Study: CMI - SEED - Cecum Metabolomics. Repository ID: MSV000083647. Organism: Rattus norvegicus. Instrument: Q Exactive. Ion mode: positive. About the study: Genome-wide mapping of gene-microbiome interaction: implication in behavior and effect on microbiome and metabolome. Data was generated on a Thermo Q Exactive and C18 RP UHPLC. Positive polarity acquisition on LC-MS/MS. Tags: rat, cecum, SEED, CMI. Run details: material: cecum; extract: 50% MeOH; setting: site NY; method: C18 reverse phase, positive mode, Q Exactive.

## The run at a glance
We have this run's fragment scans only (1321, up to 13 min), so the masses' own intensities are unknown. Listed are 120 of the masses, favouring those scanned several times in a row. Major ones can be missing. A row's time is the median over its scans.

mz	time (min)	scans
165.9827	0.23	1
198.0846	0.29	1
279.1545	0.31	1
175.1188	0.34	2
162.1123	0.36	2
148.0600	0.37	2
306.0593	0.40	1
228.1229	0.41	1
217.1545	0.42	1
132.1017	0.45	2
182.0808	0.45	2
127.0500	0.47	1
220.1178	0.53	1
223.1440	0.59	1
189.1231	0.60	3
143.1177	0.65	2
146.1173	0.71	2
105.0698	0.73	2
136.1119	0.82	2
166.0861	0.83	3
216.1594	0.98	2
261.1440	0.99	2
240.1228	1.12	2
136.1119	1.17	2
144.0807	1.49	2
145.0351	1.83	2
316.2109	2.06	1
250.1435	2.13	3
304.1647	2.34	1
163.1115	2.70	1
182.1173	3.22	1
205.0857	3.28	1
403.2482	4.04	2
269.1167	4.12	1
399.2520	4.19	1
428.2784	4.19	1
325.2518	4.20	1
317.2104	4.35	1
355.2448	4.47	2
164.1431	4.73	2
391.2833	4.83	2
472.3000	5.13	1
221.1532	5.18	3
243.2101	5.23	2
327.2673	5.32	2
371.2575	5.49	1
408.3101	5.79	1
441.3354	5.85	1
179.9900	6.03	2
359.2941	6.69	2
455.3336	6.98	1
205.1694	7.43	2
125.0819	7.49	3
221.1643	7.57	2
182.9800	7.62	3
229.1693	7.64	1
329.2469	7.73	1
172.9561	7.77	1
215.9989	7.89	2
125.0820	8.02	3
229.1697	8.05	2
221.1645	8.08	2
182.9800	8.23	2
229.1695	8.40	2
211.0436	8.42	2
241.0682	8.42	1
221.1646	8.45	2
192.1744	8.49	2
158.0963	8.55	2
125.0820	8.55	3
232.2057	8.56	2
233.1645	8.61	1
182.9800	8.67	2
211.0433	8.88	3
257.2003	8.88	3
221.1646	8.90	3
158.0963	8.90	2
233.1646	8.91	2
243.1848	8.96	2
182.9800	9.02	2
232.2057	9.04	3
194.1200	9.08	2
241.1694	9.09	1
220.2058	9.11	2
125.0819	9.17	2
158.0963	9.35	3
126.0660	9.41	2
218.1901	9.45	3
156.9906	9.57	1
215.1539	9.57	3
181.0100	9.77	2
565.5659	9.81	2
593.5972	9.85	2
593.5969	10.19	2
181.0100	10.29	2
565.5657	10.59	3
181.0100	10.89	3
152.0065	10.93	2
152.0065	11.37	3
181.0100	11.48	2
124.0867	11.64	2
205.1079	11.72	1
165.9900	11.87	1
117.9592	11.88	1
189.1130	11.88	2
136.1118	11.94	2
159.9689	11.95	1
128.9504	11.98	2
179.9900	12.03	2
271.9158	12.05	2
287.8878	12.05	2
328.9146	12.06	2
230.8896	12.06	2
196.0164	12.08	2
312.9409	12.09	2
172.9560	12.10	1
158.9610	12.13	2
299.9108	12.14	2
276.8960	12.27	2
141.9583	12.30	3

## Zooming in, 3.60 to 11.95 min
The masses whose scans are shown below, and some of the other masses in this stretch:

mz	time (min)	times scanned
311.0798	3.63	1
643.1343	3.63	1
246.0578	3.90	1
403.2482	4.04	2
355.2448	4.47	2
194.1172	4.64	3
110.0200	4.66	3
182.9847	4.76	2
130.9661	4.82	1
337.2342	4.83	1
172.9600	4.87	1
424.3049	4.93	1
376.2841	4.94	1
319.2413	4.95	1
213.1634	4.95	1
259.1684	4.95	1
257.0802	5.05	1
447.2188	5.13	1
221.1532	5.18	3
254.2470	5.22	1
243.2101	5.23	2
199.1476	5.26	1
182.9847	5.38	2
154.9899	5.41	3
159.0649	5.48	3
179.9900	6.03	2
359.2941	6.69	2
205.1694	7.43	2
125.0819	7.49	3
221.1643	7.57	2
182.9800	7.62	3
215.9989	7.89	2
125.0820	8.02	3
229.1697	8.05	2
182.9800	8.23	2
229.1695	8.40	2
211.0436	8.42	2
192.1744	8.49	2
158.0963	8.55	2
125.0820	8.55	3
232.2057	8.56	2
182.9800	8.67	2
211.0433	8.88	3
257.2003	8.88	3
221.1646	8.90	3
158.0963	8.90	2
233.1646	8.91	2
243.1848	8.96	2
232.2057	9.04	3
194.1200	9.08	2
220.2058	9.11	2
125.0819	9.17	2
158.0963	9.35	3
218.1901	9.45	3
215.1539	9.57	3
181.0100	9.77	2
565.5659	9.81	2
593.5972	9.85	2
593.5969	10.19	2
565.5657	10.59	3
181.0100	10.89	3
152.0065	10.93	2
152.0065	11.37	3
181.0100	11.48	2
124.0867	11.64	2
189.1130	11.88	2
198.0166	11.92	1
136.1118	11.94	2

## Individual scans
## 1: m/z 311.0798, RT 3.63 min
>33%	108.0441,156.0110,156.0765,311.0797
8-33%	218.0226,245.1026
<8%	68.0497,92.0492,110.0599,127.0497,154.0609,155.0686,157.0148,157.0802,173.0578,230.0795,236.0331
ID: [M+H]+ of Sulfadimethoxine (C12H14N4O4S); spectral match. COc1cc(NS(=O)(=O)c2ccc(N)cc2)nc(OC)n1 Could also be Sulfadoxine (COc1ncnc(NS(=O)(=O)c2ccc(N)cc2)c1OC).
Annotated peaks: 92.0492 C6H6N+; 108.0441 C6H6NO+; 110.0599 C6H8NO+; 127.0497 C5H7N2O2+; 154.0609 C6H8N3O2+; 156.0110 C6H6NO2S+; 156.0765 C6H10N3O2+; 218.0226 C6H8N3O4S+ (C6H7N lost); 245.1026 C12H13N4O2+ (H2O2S lost); 311.0797 precursor

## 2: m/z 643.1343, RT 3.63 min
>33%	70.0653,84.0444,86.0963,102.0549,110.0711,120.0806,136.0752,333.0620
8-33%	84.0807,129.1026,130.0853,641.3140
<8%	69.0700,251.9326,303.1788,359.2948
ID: Comes out with scan 1, and together they fit one molecule, C12H14N4O4S, as [M+H]+ there and [2M+Na]+ here. [2M+Na]+ of C12H14N4O4S, probably Sulfadimethoxine, COc1cc(NS(=O)(=O)c2ccc(N)cc2)nc(OC)n1. (p = 0.74). Likely class: Benzene and substituted derivatives. This ion alone may not settle the call.
Annotated peaks: 69.0700 C5H9+; 70.0653 C4H8N+; 84.0444 C4H6NO+; 84.0807 C5H10N+; 86.0963 C5H12N+; 102.0549 C4H8NO2+; 110.0711 C5H8N3+; 120.0806 C8H10N+; 129.1026 C6H13N2O+; 130.0853 C6H12NO2+; 136.0752 C8H10NO+

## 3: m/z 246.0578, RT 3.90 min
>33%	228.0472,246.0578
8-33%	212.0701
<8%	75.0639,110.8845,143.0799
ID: Likely formula C13H11NO2S ([M+H]+, ion C13H12NO2S+). (p = 0.72).
Annotated peaks: 212.0701 C13H10NO2+ (H2S lost); 228.0472 C13H10NOS+ (H2O lost); 246.0578 precursor
Possible structures for C13H11NO2S [M+H]+ (probability): 2-(2-aminophenyl)sulfanylbenzoic acid, Nc1ccccc1Sc1ccccc1C(=O)O: 0.33; 2-[(4-Methylphenyl)thio]nicotinic acid, Cc1ccc(Sc2ncccc2C(=O)O)cc1: 0.06; other: 0.61

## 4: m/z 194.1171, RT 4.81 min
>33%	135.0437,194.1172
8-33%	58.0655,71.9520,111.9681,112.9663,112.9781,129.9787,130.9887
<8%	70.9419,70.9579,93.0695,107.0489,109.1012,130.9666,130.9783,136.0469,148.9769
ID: Likely formula C11H16NO2 ([M]+, ion C11H16NO2+).

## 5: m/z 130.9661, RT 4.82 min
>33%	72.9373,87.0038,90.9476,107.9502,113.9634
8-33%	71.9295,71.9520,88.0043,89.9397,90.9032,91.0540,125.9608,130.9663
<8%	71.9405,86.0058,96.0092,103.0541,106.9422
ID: Likely inorganic or metal-containing ion. (p = 0.80)

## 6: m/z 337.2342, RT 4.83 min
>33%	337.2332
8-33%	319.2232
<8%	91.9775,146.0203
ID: Best ion formula, uncertain: C18H34NaO4+. (p = 0.90).
Annotated peaks: 319.2232 C18H32NaO3+ (H2O lost); 337.2332 precursor

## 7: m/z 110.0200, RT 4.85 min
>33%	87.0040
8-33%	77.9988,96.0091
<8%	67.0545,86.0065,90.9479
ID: Likely inorganic or metal-containing ion. A better scan would help confirm this. (p = 0.90)

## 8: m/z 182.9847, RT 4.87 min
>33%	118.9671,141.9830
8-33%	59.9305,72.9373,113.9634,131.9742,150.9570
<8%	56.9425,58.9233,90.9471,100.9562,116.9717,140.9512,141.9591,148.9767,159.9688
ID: Likely inorganic or metal-containing ion. (p = 0.80)

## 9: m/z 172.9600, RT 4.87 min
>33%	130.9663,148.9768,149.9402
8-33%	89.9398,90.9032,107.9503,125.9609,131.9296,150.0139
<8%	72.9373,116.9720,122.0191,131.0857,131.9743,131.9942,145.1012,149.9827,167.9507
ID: Likely inorganic or metal-containing ion. (p = 0.80)

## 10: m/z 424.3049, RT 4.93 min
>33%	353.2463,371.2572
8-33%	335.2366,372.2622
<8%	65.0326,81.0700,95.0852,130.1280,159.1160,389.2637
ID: Tentatively 3-Dehydrocholic acid, CC(CCC(=O)O)C1CCC2C3C(O)CC4CC(=O)CCC4(C)C3CC(O)C12C (C24H38O5, [M+NH4]+). (p = 0.67).
Annotated peaks: 81.0700 C6H9+; 95.0852 C7H11+; 159.1160 C12H15+; 335.2366 C24H31O+; 353.2463 C24H33O2+; 371.2572 C24H35O3+ (2 H2O + NH3 lost)
Possible structures for C24H38O5 [M+NH4]+ (probability): 3-Dehydrocholic acid, CC(CCC(=O)O)C1CCC2C3C(O)CC4CC(=O)CCC4(C)C3CC(O)C12C: 0.67; other: 0.33

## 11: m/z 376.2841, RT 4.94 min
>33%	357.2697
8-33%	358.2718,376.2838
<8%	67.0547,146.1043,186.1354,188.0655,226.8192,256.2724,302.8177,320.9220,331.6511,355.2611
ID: Best ion formula, uncertain: C23H38NO3+.

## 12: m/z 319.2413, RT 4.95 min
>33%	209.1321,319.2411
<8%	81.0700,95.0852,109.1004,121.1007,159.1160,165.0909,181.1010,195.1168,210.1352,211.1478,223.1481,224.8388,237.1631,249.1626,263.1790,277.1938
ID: Best ion formula, uncertain: C24H31+. (p = 0.69).
Annotated peaks: 209.1321 C16H17+; 223.1481 C17H19+ (C7H12 lost); 263.1790 C20H23+ (C4H8 lost); 319.2411 precursor

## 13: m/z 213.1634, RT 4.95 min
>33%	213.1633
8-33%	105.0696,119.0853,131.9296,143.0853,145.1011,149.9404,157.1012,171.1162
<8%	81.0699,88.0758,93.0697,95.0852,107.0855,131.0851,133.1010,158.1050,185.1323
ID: Best ion formula, uncertain: C16H21+. (p = 0.64).
Annotated peaks: 81.0699 C6H9+; 93.0697 C7H9+; 95.0852 C7H11+; 105.0696 C8H9+; 107.0855 C8H11+; 119.0853 C9H11+ (C7H10 lost); 131.0851 C10H11+ (C6H10 lost); 133.1010 C10H13+ (C6H8 lost); 143.0853 C11H11+ (C5H10 lost); 145.1011 C11H13+ (C5H8 lost); 157.1012 C12H13+ (C4H8 lost); 171.1162 C13H15+ (C3H6 lost); 185.1323 C14H17+ (C2H4 lost); 213.1633 precursor

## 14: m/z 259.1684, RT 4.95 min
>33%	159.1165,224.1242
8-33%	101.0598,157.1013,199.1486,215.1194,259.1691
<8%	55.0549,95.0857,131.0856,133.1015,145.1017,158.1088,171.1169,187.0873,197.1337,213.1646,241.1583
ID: Ion formula C17H23O2+; adduct and structure open.

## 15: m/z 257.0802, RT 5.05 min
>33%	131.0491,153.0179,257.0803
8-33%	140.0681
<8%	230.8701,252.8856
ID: Likely formula C15H12O4 ([M+H]+, ion C15H13O4+). (p = 0.99).
Annotated peaks: 131.0491 C9H7O+; 153.0179 C7H5O4+; 257.0803 precursor
Possible structures for C15H12O4 [M+H]+ (probability): O=C1CC(=C2C=CCC=C2)Oc2cc(O)cc(O)c21 (in silico): 0.10; Pinocembrin chalcone, O=C(C=Cc1ccccc1)c1c(O)cc(O)cc1O: 0.07; other: 0.83

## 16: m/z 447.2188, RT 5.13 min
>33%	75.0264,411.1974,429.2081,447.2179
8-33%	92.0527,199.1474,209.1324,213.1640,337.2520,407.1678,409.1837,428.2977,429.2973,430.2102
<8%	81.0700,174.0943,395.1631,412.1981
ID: Precursor loses H2O to 429.2081, 2 H2O to 411.1974. Low-mass fragments fit 81.0700 C6H9+. Candidate ion formulas, none certain: C25H35O5S+ 0.25.

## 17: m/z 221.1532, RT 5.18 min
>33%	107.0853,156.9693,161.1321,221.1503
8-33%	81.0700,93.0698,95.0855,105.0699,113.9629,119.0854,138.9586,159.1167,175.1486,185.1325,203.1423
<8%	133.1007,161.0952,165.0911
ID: Likely formula C14H20O2 ([M+H]+, ion C14H21O2+). (p = 0.90).
Annotated peaks: 81.0700 C6H9+; 93.0698 C7H9+; 95.0855 C7H11+; 105.0699 C8H9+; 107.0853 C8H11+; 119.0854 C9H11+; 133.1007 C10H13+ (C4H8O2 lost); 159.1167 C12H15+ (C2H6O2 lost); 161.0952 C11H13O+ (C3H8O lost); 161.1321 C12H17+ (C2H4O2 lost); 165.0911 C10H13O2+ (C4H8 lost); 175.1486 C13H19+ (CH2O2 lost); 185.1325 C14H17+ (2 H2O lost); 203.1423 C14H19O+ (H2O lost)
Possible structures for C14H20O2 [M+H]+ (probability): C=C1CCCC2(C)CC3OC(=O)CC3CC12: 0.10; other: 0.90

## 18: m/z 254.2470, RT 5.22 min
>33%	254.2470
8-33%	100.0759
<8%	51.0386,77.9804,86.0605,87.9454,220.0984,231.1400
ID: Best ion formula, uncertain: C16H32NO+. (p = 0.80).
Annotated peaks: 86.0605 C4H8NO+; 100.0759 C5H10NO+; 254.2470 precursor

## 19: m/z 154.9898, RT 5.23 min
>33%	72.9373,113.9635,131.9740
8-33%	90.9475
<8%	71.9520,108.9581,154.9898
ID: Likely inorganic or metal-containing ion. (p = 0.80)

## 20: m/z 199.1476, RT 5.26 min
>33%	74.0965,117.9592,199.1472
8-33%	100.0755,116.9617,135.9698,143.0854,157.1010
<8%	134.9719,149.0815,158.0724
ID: Ion formula C15H19+; adduct and structure open. A better scan would help confirm this. Much of the strong signal is not assigned to this ion.

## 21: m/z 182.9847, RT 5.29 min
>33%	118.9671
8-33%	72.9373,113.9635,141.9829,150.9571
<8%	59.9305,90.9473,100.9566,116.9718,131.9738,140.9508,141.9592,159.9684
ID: Likely inorganic or metal-containing ion. (p = 0.80)

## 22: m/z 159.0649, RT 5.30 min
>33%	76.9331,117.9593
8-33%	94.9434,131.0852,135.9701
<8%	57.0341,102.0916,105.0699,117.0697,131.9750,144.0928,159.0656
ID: Likely inorganic or metal-containing ion. (p = 0.80)

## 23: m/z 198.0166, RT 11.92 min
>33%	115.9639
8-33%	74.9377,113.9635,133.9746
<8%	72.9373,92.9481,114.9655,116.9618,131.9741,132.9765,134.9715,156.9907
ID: Likely inorganic or metal-containing ion. (p = 0.80)

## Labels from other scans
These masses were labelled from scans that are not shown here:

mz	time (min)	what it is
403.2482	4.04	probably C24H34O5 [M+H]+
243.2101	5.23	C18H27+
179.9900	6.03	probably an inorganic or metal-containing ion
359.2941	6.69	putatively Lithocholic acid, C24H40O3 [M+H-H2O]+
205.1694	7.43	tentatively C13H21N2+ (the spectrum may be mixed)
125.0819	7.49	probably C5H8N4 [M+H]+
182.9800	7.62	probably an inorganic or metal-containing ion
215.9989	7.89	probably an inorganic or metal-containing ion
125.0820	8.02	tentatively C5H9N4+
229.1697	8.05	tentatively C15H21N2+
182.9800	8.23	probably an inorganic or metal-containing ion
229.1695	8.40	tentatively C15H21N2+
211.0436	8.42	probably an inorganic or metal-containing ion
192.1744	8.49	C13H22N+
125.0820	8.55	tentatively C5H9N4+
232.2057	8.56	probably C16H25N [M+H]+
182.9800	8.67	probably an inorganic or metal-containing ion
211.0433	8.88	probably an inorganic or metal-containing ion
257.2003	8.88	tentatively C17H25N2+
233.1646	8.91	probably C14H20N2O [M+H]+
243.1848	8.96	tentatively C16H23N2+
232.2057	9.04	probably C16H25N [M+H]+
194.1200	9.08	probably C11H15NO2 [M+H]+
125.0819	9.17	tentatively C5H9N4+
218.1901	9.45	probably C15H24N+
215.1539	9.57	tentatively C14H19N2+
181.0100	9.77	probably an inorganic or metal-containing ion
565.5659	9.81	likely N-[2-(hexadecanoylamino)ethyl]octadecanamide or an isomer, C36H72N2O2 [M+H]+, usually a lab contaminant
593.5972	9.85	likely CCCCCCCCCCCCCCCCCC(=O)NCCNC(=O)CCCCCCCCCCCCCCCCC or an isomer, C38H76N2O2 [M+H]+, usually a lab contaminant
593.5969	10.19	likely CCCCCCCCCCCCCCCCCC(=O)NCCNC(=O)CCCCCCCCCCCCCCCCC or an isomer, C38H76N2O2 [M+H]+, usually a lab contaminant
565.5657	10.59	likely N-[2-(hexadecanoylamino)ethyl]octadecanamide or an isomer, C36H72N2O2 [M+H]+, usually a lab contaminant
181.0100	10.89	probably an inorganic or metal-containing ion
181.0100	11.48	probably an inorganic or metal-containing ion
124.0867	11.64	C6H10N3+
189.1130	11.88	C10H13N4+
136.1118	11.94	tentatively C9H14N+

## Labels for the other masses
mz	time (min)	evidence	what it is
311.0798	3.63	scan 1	putatively Sulfadimethoxine or an isomer, C12H14N4O4S [M+H]+, often an added standard
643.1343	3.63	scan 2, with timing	probably [2M+Na]+ of the molecule that gives 311.0798 (putatively Sulfadimethoxine or an isomer), often an added standard
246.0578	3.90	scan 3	probably C13H11NO2S [M+H]+
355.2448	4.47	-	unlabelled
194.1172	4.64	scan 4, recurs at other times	probably C11H16NO2 [M]+ (perhaps background, or a peak's tail)
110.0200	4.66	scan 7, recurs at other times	probably an inorganic or metal-containing ion (perhaps background, or a peak's tail)
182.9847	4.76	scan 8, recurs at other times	probably an inorganic or metal-containing ion (perhaps background, or a peak's tail)
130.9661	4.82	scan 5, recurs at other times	probably an inorganic or metal-containing ion (perhaps background, or a peak's tail)
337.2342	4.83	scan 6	tentatively C18H34NaO4+
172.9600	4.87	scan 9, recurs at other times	probably an inorganic or metal-containing ion (perhaps background, or a peak's tail)
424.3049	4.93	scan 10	tentatively 3-Dehydrocholic acid, C24H38O5 [M+NH4]+
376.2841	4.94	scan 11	tentatively C23H38NO3+
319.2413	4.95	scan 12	tentatively C24H31+
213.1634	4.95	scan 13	tentatively C16H21+
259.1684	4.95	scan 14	probably C17H23O2+
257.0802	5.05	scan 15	probably C15H12O4 [M+H]+
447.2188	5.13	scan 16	unlabelled
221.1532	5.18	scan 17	probably C14H20O2 [M+H]+
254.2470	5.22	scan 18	tentatively C16H32NO+
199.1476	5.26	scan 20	probably C15H19+ (the spectrum may be mixed)
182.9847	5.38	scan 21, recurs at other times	probably an inorganic or metal-containing ion (perhaps background, or a peak's tail)
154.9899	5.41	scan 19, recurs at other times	probably an inorganic or metal-containing ion (perhaps background, or a peak's tail)
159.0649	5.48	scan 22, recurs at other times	probably an inorganic or metal-containing ion (perhaps background, or a peak's tail)
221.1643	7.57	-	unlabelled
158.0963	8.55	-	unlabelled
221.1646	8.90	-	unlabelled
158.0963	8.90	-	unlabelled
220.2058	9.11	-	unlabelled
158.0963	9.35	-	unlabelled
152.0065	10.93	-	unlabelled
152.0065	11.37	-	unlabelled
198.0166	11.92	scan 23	probably an inorganic or metal-containing ion

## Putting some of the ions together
- At 3.63 min, 2 masses probably come from one molecule, putatively Sulfadimethoxine or an isomer (C12H14N4O4S), often an added standard: 311.0798 [M+H]+ and 643.1343 [2M+Na]+.